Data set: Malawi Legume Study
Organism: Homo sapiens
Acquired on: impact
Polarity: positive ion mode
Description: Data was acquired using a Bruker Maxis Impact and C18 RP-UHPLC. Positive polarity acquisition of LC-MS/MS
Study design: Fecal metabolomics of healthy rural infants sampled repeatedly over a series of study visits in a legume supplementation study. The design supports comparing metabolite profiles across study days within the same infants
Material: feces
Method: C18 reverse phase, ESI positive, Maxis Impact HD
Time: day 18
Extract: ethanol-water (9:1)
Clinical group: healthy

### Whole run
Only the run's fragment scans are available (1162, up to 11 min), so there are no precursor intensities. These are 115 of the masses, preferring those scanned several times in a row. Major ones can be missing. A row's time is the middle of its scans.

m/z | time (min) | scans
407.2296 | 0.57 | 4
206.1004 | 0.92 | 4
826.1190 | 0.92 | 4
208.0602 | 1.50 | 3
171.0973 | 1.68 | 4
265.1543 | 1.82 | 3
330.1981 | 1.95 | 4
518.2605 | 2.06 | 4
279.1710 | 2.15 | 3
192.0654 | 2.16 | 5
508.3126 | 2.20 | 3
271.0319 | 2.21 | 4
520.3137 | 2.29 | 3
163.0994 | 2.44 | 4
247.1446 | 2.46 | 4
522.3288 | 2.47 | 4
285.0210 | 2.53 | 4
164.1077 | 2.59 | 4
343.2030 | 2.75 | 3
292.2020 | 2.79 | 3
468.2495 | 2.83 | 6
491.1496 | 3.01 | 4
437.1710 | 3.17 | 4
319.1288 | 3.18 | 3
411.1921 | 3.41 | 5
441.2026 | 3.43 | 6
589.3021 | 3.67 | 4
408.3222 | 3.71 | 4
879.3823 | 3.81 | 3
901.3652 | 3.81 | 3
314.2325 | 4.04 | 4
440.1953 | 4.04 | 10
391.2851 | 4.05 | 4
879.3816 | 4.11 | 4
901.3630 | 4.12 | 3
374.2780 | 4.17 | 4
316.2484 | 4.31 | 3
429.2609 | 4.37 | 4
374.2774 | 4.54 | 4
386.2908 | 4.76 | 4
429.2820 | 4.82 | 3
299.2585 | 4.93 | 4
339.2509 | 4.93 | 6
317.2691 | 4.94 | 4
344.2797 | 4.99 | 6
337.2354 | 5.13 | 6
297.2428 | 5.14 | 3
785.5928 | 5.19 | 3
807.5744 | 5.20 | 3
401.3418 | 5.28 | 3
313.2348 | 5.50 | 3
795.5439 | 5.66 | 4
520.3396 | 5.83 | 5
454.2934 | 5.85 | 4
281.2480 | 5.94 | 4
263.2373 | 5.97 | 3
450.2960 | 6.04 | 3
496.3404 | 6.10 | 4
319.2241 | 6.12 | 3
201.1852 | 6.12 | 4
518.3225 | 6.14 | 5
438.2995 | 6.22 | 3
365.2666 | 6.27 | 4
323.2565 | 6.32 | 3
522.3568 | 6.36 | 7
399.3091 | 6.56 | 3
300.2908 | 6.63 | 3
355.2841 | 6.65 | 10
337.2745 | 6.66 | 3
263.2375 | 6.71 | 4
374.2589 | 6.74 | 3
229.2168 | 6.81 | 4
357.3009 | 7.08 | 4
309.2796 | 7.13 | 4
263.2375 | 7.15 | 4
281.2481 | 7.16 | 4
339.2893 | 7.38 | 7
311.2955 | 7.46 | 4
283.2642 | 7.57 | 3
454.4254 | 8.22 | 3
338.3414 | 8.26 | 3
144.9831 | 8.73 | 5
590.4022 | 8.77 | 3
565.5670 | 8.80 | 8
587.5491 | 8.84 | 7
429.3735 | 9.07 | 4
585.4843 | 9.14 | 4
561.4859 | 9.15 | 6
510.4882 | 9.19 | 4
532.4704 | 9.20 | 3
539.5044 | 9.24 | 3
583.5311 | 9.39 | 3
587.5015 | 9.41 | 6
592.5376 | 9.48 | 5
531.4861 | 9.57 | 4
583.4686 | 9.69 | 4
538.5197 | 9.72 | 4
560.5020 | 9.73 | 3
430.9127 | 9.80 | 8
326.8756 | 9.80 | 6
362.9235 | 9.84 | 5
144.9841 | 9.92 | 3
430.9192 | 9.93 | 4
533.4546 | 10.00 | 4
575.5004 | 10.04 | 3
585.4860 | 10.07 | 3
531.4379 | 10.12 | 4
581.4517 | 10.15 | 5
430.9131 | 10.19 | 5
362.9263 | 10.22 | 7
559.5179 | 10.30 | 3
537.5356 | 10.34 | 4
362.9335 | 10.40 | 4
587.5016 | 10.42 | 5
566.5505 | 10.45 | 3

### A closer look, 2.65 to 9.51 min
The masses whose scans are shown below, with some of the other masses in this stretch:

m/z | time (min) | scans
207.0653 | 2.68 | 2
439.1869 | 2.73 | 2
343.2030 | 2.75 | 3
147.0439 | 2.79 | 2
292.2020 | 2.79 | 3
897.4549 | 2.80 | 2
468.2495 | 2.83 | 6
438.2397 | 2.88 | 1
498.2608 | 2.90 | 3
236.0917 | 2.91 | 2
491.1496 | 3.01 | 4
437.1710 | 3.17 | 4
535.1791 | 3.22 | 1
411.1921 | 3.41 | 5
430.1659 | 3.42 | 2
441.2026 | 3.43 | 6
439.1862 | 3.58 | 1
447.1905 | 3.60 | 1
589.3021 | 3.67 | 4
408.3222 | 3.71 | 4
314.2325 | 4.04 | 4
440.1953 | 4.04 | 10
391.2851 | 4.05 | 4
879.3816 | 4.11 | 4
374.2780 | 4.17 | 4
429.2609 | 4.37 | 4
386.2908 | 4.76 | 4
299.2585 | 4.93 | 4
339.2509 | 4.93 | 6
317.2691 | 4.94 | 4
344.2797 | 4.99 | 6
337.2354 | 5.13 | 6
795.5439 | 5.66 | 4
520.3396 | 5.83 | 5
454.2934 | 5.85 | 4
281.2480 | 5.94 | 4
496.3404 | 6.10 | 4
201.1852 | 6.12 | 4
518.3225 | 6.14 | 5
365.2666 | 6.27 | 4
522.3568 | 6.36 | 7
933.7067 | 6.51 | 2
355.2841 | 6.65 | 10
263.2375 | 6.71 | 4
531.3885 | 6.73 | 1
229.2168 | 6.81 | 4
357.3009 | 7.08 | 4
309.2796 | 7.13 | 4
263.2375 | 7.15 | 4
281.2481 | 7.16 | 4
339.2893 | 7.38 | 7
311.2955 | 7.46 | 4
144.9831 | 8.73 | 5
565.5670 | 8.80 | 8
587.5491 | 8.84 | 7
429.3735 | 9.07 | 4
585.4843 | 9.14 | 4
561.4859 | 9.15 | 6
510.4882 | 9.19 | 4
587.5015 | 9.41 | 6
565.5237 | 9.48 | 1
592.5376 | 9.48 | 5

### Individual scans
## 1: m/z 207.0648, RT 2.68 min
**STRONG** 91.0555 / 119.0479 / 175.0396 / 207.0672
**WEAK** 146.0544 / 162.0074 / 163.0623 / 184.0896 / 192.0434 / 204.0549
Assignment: Precursor loses CH4O to 175.0396, C2H7N to 162.0074. No confident formula. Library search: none.

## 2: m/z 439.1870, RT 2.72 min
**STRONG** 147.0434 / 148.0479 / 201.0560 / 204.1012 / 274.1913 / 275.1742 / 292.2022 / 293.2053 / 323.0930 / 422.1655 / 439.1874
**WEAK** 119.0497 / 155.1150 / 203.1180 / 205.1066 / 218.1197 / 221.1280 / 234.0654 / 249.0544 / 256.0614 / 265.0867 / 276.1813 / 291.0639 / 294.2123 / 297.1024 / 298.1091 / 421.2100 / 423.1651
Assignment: Best ion formula, uncertain: C24H27N2O6+. A better scan would help confirm this.
Assigned peaks: 119.0497 C8H7O+ | 147.0434 C9H7O2+ | 203.1180 C12H15N2O+ | 204.1012 C12H14NO2+ | 221.1280 C12H17N2O2+ | 249.0544 C16H9O3+ | 256.0614 C14H10NO4+ | 265.0867 C17H13O3+ | 275.1742 C16H23N2O2+ | 291.0639 C18H11O4+ | 298.1091 C17H16NO4+ | 323.0930 C19H15O5+ | 439.1874 precursor

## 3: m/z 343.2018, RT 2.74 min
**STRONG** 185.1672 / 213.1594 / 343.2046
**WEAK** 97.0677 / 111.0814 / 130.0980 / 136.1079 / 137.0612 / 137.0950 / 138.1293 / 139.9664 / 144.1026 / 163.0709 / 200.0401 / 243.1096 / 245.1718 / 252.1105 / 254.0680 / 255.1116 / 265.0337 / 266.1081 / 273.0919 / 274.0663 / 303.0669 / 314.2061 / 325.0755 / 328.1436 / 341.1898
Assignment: Small ions: 144.1026 C7H14NO2+, 111.0814 C7H11O+. No confident formula. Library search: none.

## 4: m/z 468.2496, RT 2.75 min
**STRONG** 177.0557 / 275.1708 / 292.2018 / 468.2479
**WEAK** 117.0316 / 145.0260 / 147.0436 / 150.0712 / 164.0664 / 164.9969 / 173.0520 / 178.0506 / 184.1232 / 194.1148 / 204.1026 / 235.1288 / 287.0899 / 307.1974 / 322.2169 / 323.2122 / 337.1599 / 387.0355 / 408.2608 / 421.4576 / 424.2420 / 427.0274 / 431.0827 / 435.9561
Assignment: C26H34N3O5+; most likely C26H33N3O5 as [M+H]+. No structure assigned.

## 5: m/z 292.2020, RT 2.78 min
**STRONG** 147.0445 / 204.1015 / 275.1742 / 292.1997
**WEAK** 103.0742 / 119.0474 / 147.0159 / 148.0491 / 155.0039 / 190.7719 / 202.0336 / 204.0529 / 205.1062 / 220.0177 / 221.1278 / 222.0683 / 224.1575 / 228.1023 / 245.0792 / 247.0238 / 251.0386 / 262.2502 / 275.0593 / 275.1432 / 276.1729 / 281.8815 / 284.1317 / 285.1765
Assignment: Precursor loses NH3 to 275.1742. Tentative formulas, best first: C16H26N3O2+, score 0.94. The first would be C16H25N3O2 as [M+H]+. Assuming C16H26N3O2+: fragments: 275.1742 C16H23N2O2+, 221.1278 C12H17N2O2+, 204.1015 C12H14NO2+, 147.0445 C9H7O2+. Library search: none.

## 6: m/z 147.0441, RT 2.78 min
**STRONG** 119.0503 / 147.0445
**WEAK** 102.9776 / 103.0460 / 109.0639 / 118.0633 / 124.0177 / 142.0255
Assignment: Ion formula C9H7O2+; adduct and structure open. Possibly formed in the source.

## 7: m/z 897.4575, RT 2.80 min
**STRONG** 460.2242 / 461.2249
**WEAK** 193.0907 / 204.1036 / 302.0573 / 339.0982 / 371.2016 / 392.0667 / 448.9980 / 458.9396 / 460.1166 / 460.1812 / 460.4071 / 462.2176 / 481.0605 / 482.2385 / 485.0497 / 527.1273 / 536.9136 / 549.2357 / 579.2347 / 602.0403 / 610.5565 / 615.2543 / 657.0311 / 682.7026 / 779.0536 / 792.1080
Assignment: Tentatively Dicoumaroyl Spermidine, O=C(C=Cc1ccc(O)cc1)NCCCCNCCCNC(=O)C=Cc1ccc(O)cc1 (C25H31N3O4, [2M+Na]+). This ion alone may not settle the call.
Assigned peaks: 527.1273 C24H20N6NaO7+

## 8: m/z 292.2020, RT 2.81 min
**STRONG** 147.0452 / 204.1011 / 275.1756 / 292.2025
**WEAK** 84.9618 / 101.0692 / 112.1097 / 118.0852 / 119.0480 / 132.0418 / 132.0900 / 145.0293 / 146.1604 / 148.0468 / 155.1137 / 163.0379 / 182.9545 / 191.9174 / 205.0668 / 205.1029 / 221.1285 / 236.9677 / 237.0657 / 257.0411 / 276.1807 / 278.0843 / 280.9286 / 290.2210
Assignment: C16H26N3O2+; most likely C16H25N3O2 as [M+H]+. No structure assigned. A better scan would help confirm this.
Structure candidates for C16H25N3O2 [M+H]+, most likely first: NCCCCNCCCNC(=O)C=Cc1ccc(O)cc1 (in silico): 0.09 | NCCCCNCCCNC(=O)C=Cc1cccc(O)c1 (in silico): 0.04 | p-Coumaroyl spermidine, NCCCNCCCCNC(=O)C=Cc1ccc(O)cc1: 0.04 | none of these: 0.83
Assigned peaks: 145.0293 C9H5O2+ | 204.1011 C12H14NO2+ loss of C4H12N2 | 221.1285 C12H17N2O2+ loss of C4H9N | 275.1756 C16H23N2O2+ loss of NH3 | 292.2025 precursor

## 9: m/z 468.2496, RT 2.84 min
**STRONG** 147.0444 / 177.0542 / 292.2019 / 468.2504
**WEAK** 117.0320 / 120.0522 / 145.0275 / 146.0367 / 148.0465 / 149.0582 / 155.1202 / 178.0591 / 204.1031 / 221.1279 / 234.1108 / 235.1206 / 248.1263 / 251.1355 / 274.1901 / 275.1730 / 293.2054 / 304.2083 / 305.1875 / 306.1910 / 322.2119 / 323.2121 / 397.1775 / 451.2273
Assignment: Tentatively COc1cc(C=CC(=O)NCCCCN(CCCN)C(=O)C=Cc2ccc(O)cc2)ccc1O or a related isomer (C26H33N3O5, [M+H]+).
Structure candidates for C26H33N3O5 [M+H]+, most likely first: COc1cc(C=CC(=O)NCCCCN(CCCN)C(=O)C=Cc2ccc(O)cc2)ccc1O: 0.12 | COc1cc(C=CC(=O)NCCCCNCCCNC(=O)C=Cc2ccc(O)cc2)ccc1O: 0.11 | COc1cc(C=CC(=O)N(CCCCN)CCCNC(=O)C=Cc2ccc(O)cc2)ccc1O: 0.10 | COc1cc(C=CC(=O)NCCCNCCCCNC(=O)C=Cc2ccc(O)cc2)ccc1O: 0.05 | none of these: 0.62
Assigned peaks: 145.0275 C9H5O2+ | 147.0444 C9H7O2+ | 149.0582 C7H7N3O+• | 177.0542 C10H9O3+ | 204.1031 C12H14NO2+ | 221.1279 C12H17N2O2+ | 274.1901 C16H24N3O+ | 292.2019 C16H26N3O2+ | 305.1875 C17H25N2O3+ | 322.2119 C17H28N3O3+ | 323.2121 C21H27N2O+ | 397.1775 C22H25N2O5+ loss of C4H9N | 468.2504 precursor

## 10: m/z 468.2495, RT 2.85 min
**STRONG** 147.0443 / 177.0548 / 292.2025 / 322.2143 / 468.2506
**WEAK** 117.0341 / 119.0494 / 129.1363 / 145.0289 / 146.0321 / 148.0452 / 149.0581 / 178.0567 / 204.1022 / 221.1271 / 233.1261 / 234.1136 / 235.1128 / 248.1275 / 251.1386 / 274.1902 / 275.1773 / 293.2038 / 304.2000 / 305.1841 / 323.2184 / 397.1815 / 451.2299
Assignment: Tentatively COc1cc(C=CC(=O)NCCCCN(CCCN)C(=O)C=Cc2ccc(O)cc2)ccc1O or a related isomer (C26H33N3O5, [M+H]+).
Structure candidates for C26H33N3O5 [M+H]+, most likely first: COc1cc(C=CC(=O)NCCCCN(CCCN)C(=O)C=Cc2ccc(O)cc2)ccc1O: 0.12 | COc1cc(C=CC(=O)NCCCCNCCCNC(=O)C=Cc2ccc(O)cc2)ccc1O: 0.11 | COc1cc(C=CC(=O)N(CCCCN)CCCNC(=O)C=Cc2ccc(O)cc2)ccc1O: 0.10 | COc1cc(C=CC(=O)NCCCNCCCCNC(=O)C=Cc2ccc(O)cc2)ccc1O: 0.05 | none of these: 0.62
Assigned peaks: 117.0341 C8H5O+ | 119.0494 C8H7O+ | 145.0289 C9H5O2+ | 147.0443 C9H7O2+ | 177.0548 C10H9O3+ | 204.1022 C12H14NO2+ | 221.1271 C12H17N2O2+ | 234.1136 C13H16NO3+ | 235.1128 C17H15O+ | 248.1275 C14H18NO3+ | 251.1386 C13H19N2O3+ | 274.1902 C16H24N3O+ | 292.2025 C16H26N3O2+ | 305.1841 C17H25N2O3+ | 468.2506 precursor

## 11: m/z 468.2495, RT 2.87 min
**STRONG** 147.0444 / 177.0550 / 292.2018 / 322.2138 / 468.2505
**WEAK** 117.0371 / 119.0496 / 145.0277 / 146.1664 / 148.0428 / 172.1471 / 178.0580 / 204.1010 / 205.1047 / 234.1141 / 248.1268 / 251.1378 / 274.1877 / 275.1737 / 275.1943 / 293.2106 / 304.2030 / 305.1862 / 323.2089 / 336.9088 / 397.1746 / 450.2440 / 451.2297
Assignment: Tentatively COc1cc(C=CC(=O)NCCCCN(CCCN)C(=O)C=Cc2ccc(O)cc2)ccc1O or a related isomer (C26H33N3O5, [M+H]+).
Structure candidates for C26H33N3O5 [M+H]+, most likely first: COc1cc(C=CC(=O)NCCCCN(CCCN)C(=O)C=Cc2ccc(O)cc2)ccc1O: 0.12 | COc1cc(C=CC(=O)NCCCCNCCCNC(=O)C=Cc2ccc(O)cc2)ccc1O: 0.11 | COc1cc(C=CC(=O)N(CCCCN)CCCNC(=O)C=Cc2ccc(O)cc2)ccc1O: 0.10 | COc1cc(C=CC(=O)NCCCNCCCCNC(=O)C=Cc2ccc(O)cc2)ccc1O: 0.05 | none of these: 0.62
Assigned peaks: 119.0496 C8H7O+ | 145.0277 C9H5O2+ | 147.0444 C9H7O2+ | 177.0550 C10H9O3+ | 204.1010 C12H14NO2+ | 234.1141 C16H14N2+• | 275.1737 C16H23N2O2+ | 292.2018 C16H26N3O2+ | 304.2030 C17H26N3O2+ | 305.1862 C17H25N2O3+ | 397.1746 C22H25N2O5+ loss of C4H9N | 468.2505 precursor

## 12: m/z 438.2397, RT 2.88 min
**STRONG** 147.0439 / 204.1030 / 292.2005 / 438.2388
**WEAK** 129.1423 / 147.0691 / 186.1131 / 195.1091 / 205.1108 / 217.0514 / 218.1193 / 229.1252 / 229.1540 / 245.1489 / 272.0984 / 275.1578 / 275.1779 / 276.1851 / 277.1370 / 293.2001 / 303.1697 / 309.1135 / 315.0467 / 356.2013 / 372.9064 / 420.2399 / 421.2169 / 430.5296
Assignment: Elutes with scan 7, and the two masses fit one molecule, C25H31N3O4, as [2M+Na]+ there and [M+H]+ here. Likely Dicoumaroyl Spermidine, O=C(C=Cc1ccc(O)cc1)NCCCCNCCCNC(=O)C=Cc1ccc(O)cc1 (C25H31N3O4, [M+H]+).
Structure candidates for C25H31N3O4 [M+H]+, most likely first: Dicoumaroyl Spermidine, O=C(C=Cc1ccc(O)cc1)NCCCCNCCCNC(=O)C=Cc1ccc(O)cc1: 0.80 | none of these: 0.20
Assigned peaks: 147.0439 C9H7O2+ coumaroyl acylium | 186.1131 C9H16NO3+ | 204.1030 C12H14NO2+ | 229.1540 C11H21N2O3+ | 245.1489 C11H21N2O4+ | 275.1779 C21H23+ | 292.2005 C16H26N3O2+ | 293.2001 C20H25N2+ | 303.1697 C17H23N2O3+ | 309.1135 C19H17O4+ | 438.2388 precursor

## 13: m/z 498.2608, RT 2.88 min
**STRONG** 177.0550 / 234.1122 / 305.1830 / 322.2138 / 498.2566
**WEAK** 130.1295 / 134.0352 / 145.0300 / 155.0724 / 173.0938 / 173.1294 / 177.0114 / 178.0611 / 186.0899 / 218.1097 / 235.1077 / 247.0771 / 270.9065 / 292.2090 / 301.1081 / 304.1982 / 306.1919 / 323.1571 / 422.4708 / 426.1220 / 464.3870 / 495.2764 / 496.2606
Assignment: Likely Di-feruloyl-spermidine, COc1cc(C=CC(=O)NCCCCNCCCNC(=O)C=Cc2ccc(O)c(OC)c2)ccc1O or a close isomer (C27H35N3O6, [M+H]+).
Structure candidates for C27H35N3O6 [M+H]+, most likely first: Di-feruloyl-spermidine, COc1cc(C=CC(=O)NCCCCNCCCNC(=O)C=Cc2ccc(O)c(OC)c2)ccc1O: 0.45 | COc1cc(C=CC(=O)N(CCCCNCCCN)C(=O)C=Cc2ccc(O)c(OC)c2)ccc1O: 0.06 | COc1cc(C=CC(=O)NCCCCN(CCCN)C(=O)C=Cc2ccc(O)c(OC)c2)ccc1O: 0.06 | COc1cc(C=CC(=O)NCCCN(CCCCN)C(=O)C=Cc2ccc(O)c(OC)c2)ccc1O: 0.06 | none of these: 0.37
Assigned peaks: 134.0352 C6H4N3O+ | 173.1294 C8H17N2O2+ | 177.0550 C10H9O3+ | 234.1122 C13H16NO3+ | 235.1077 C12H15N2O3+ | 301.1081 C17H17O5+ | 306.1919 C14H28NO6+ | 498.2566 precursor

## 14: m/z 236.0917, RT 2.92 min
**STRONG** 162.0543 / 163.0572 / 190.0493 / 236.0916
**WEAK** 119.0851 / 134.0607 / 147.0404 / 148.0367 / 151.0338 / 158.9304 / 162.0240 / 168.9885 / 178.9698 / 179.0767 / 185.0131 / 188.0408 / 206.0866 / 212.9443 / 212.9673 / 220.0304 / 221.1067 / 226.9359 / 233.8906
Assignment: C12H14NO4+; most likely C12H13NO4 as [M+H]+. No structure assigned. A better scan would help confirm this.
Assigned peaks: 119.0851 C9H11+ | 134.0607 C8H8NO+ | 162.0543 C9H8NO2+ loss of C3H6O2 | 190.0493 C10H8NO3+ loss of C2H6O | 236.0916 precursor

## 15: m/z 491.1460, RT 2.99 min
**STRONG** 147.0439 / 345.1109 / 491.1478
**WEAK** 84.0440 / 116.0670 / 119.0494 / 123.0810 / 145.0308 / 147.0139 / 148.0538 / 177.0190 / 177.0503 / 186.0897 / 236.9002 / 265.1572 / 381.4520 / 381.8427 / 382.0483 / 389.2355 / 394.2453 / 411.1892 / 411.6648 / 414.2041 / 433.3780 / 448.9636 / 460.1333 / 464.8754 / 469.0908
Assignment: Precursor loses SO3 to 411.1892. Small ions: 123.0810 C8H11O+, 84.0440 C4H6NO+. No confident formula. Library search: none.

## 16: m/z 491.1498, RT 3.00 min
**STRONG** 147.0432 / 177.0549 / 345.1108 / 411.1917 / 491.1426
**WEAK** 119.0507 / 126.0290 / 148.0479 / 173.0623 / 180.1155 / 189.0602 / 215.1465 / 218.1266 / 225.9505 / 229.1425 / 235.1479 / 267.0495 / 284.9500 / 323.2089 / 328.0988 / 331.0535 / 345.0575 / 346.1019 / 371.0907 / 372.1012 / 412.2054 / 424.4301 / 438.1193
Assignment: Best ion formula, uncertain: C23H27N2O8S+.
Assigned peaks: 147.0432 C9H7O2+ | 173.0623 C8H13O2S+ | 177.0549 C10H9O3+ | 229.1425 C12H21O4+ | 267.0495 C12H11O7+ | 328.0988 C18H18NO3S+ | 345.0575 C21H13O3S+ | 371.0907 C15H19N2O7S+ | 411.1917 C23H27N2O5+ loss of SO3 | 438.1193 C20H24NO8S+ loss of C3H3N | 491.1426 precursor

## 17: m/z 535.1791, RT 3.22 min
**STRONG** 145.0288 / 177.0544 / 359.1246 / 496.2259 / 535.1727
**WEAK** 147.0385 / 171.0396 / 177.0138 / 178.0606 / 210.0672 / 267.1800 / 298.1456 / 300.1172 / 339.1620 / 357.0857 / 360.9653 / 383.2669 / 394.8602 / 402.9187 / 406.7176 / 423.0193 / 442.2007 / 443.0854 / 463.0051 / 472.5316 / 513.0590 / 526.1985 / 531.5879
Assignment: Small ions: 171.0396 C6H7N2O4+. No confident formula. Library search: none.

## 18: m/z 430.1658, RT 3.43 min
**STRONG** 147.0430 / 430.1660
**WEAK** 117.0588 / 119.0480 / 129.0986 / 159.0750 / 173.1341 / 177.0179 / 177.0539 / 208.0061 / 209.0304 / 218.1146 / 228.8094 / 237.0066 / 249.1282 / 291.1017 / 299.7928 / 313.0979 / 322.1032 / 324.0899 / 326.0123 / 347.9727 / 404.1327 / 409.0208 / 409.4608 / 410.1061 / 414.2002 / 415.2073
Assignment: No confident formula. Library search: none.

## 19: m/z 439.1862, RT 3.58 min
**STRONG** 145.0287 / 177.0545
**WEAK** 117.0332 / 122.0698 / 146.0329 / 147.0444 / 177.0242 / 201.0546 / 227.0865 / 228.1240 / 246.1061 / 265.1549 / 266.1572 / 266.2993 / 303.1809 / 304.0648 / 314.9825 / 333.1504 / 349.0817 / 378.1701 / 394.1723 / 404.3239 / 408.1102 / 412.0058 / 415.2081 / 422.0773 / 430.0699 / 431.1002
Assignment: Best ion formula, uncertain: C24H27N2O6+.
Assigned peaks: 117.0332 C8H5O+ | 145.0287 C9H5O2+ | 147.0444 C9H7O2+ | 177.0545 C10H9O3+ | 201.0546 C12H9O3+ | 227.0865 C18H11+ | 228.1240 C11H18NO4+ | 265.1549 C14H21N2O3+ | 333.1504 C22H21O3+ | 378.1701 C23H24NO4+ loss of CH3NO2

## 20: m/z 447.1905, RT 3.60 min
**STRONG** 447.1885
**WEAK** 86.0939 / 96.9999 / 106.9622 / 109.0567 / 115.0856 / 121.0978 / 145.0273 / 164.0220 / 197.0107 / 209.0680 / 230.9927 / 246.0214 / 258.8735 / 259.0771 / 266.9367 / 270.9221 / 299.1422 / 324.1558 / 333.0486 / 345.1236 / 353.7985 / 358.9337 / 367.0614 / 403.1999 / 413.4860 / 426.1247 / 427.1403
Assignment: Ion formula C24H28N2NaO5+; adduct and structure open. This ion alone may not settle the call.

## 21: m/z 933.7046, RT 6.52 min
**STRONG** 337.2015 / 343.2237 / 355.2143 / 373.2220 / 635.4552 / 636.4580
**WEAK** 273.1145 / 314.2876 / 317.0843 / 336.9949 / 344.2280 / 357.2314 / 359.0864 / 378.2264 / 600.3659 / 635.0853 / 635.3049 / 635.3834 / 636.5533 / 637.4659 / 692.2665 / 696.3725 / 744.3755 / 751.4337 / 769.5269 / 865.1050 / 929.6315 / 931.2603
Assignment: Best ion formula, uncertain: C54H98N2O8P+.
Assigned peaks: 337.2015 C19H29O5+ | 355.2143 C18H32N2O3P+ | 378.2264 C21H32NO5+ | 600.3659 C31H55NO8P+ | 635.3834 C34H56N2O7P+ | 636.5533 C39H74NO5+

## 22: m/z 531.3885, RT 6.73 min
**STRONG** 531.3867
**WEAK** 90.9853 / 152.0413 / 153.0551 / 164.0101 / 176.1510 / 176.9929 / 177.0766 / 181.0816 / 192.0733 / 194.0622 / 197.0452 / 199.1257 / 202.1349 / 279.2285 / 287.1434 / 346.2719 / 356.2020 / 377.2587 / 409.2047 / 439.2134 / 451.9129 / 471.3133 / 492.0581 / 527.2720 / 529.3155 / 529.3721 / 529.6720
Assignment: Small ions: 153.0551 C8H9O3+. No confident formula. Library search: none.

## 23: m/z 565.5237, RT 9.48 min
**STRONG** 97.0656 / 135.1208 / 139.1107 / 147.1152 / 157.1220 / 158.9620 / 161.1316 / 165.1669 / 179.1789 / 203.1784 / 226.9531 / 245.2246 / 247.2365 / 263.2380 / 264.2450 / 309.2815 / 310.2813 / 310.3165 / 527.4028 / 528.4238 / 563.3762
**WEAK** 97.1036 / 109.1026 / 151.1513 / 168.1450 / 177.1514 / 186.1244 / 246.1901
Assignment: Small ions: 161.1316 C12H17+, 97.0656 C6H9O+. No confident formula. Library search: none.

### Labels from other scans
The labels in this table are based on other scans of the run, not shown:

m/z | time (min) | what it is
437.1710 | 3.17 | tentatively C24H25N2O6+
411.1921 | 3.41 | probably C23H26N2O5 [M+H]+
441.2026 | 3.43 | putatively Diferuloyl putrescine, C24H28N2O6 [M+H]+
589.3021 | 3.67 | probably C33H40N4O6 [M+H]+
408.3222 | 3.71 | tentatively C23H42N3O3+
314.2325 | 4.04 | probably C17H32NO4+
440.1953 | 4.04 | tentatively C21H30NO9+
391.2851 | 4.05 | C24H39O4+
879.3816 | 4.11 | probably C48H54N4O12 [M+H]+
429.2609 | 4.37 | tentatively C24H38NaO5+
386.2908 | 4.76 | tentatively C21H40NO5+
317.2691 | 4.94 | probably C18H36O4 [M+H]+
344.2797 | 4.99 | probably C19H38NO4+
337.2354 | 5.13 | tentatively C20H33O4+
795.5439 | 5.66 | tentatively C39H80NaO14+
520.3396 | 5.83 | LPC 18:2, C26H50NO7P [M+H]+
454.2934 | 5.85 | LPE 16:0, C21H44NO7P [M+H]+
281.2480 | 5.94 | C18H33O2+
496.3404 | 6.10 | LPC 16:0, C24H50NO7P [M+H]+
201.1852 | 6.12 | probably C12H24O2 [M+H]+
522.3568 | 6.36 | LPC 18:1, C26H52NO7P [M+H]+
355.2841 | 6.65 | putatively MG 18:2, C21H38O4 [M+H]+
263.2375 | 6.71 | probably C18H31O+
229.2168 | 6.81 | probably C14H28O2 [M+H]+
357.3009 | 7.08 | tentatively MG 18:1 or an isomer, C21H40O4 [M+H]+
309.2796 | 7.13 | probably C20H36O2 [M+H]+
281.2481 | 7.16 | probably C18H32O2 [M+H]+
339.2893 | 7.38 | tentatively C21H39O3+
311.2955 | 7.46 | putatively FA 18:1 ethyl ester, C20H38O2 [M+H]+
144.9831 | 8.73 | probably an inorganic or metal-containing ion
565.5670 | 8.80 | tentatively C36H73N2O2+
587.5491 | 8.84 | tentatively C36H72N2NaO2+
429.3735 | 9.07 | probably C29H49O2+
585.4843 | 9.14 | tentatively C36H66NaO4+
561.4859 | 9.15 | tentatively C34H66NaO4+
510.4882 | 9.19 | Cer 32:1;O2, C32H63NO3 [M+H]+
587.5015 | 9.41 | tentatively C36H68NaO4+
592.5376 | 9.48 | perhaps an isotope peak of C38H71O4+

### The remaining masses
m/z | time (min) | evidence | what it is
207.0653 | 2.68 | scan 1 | unknown
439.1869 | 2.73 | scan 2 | tentatively C24H27N2O6+
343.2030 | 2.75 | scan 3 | unknown
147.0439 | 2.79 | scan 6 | probably C9H7O2+
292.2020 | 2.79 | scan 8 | probably C16H25N3O2 [M+H]+
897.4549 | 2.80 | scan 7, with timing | probably [2M+Na]+ of the molecule that gives 438.2397 (likely Dicoumaroyl Spermidine)
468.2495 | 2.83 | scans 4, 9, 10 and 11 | tentatively COc1cc(C=CC(=O)NCCCCN(CCCN)C(=O)C=Cc2ccc(O)cc2)ccc1O or an isomer, C26H33N3O5 [M+H]+
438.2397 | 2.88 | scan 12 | likely Dicoumaroyl Spermidine, C25H31N3O4 [M+H]+
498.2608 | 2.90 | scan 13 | likely Di-feruloyl-spermidine or an isomer, C27H35N3O6 [M+H]+
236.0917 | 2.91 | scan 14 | probably C12H13NO4 [M+H]+
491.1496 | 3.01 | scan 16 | tentatively C23H27N2O8S+
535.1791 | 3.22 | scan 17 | unknown
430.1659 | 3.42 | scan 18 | unknown
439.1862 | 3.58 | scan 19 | tentatively C24H27N2O6+
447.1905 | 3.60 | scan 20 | probably C24H28N2NaO5+
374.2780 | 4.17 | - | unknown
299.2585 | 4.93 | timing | probably [M+H-H2O]+ of the molecule that gives 317.2691 (C18H36O4)
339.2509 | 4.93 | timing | probably [M+Na]+ of the molecule that gives 317.2691 (C18H36O4)
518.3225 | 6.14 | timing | probably [M+Na]+ of the molecule that gives 496.3404 (LPC 16:0)
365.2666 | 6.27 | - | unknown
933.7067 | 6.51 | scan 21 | tentatively C54H98N2O8P+
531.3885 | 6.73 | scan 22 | unknown
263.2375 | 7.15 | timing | probably [M+H-H2O]+ of the molecule that gives 281.2481 (C18H32O2)
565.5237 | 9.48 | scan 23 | unknown

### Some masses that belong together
- At 2.88 min, 2 masses probably come from one molecule, likely Dicoumaroyl Spermidine (C25H31N3O4): 438.2397 [M+H]+ and 897.4549 [2M+Na]+.
- At 4.94 min, 3 masses probably come from one molecule, C18H36O4: 317.2691 [M+H]+, 339.2509 [M+Na]+ and 299.2585 [M+H-H2O]+.
- At 6.10 min, 2 masses probably come from one molecule, LPC 16:0 (C24H50NO7P): 496.3404 [M+H]+ and 518.3225 [M+Na]+.
- At 7.16 min, 2 masses probably come from one molecule, C18H32O2: 281.2481 [M+H]+ and 263.2375 [M+H-H2O]+.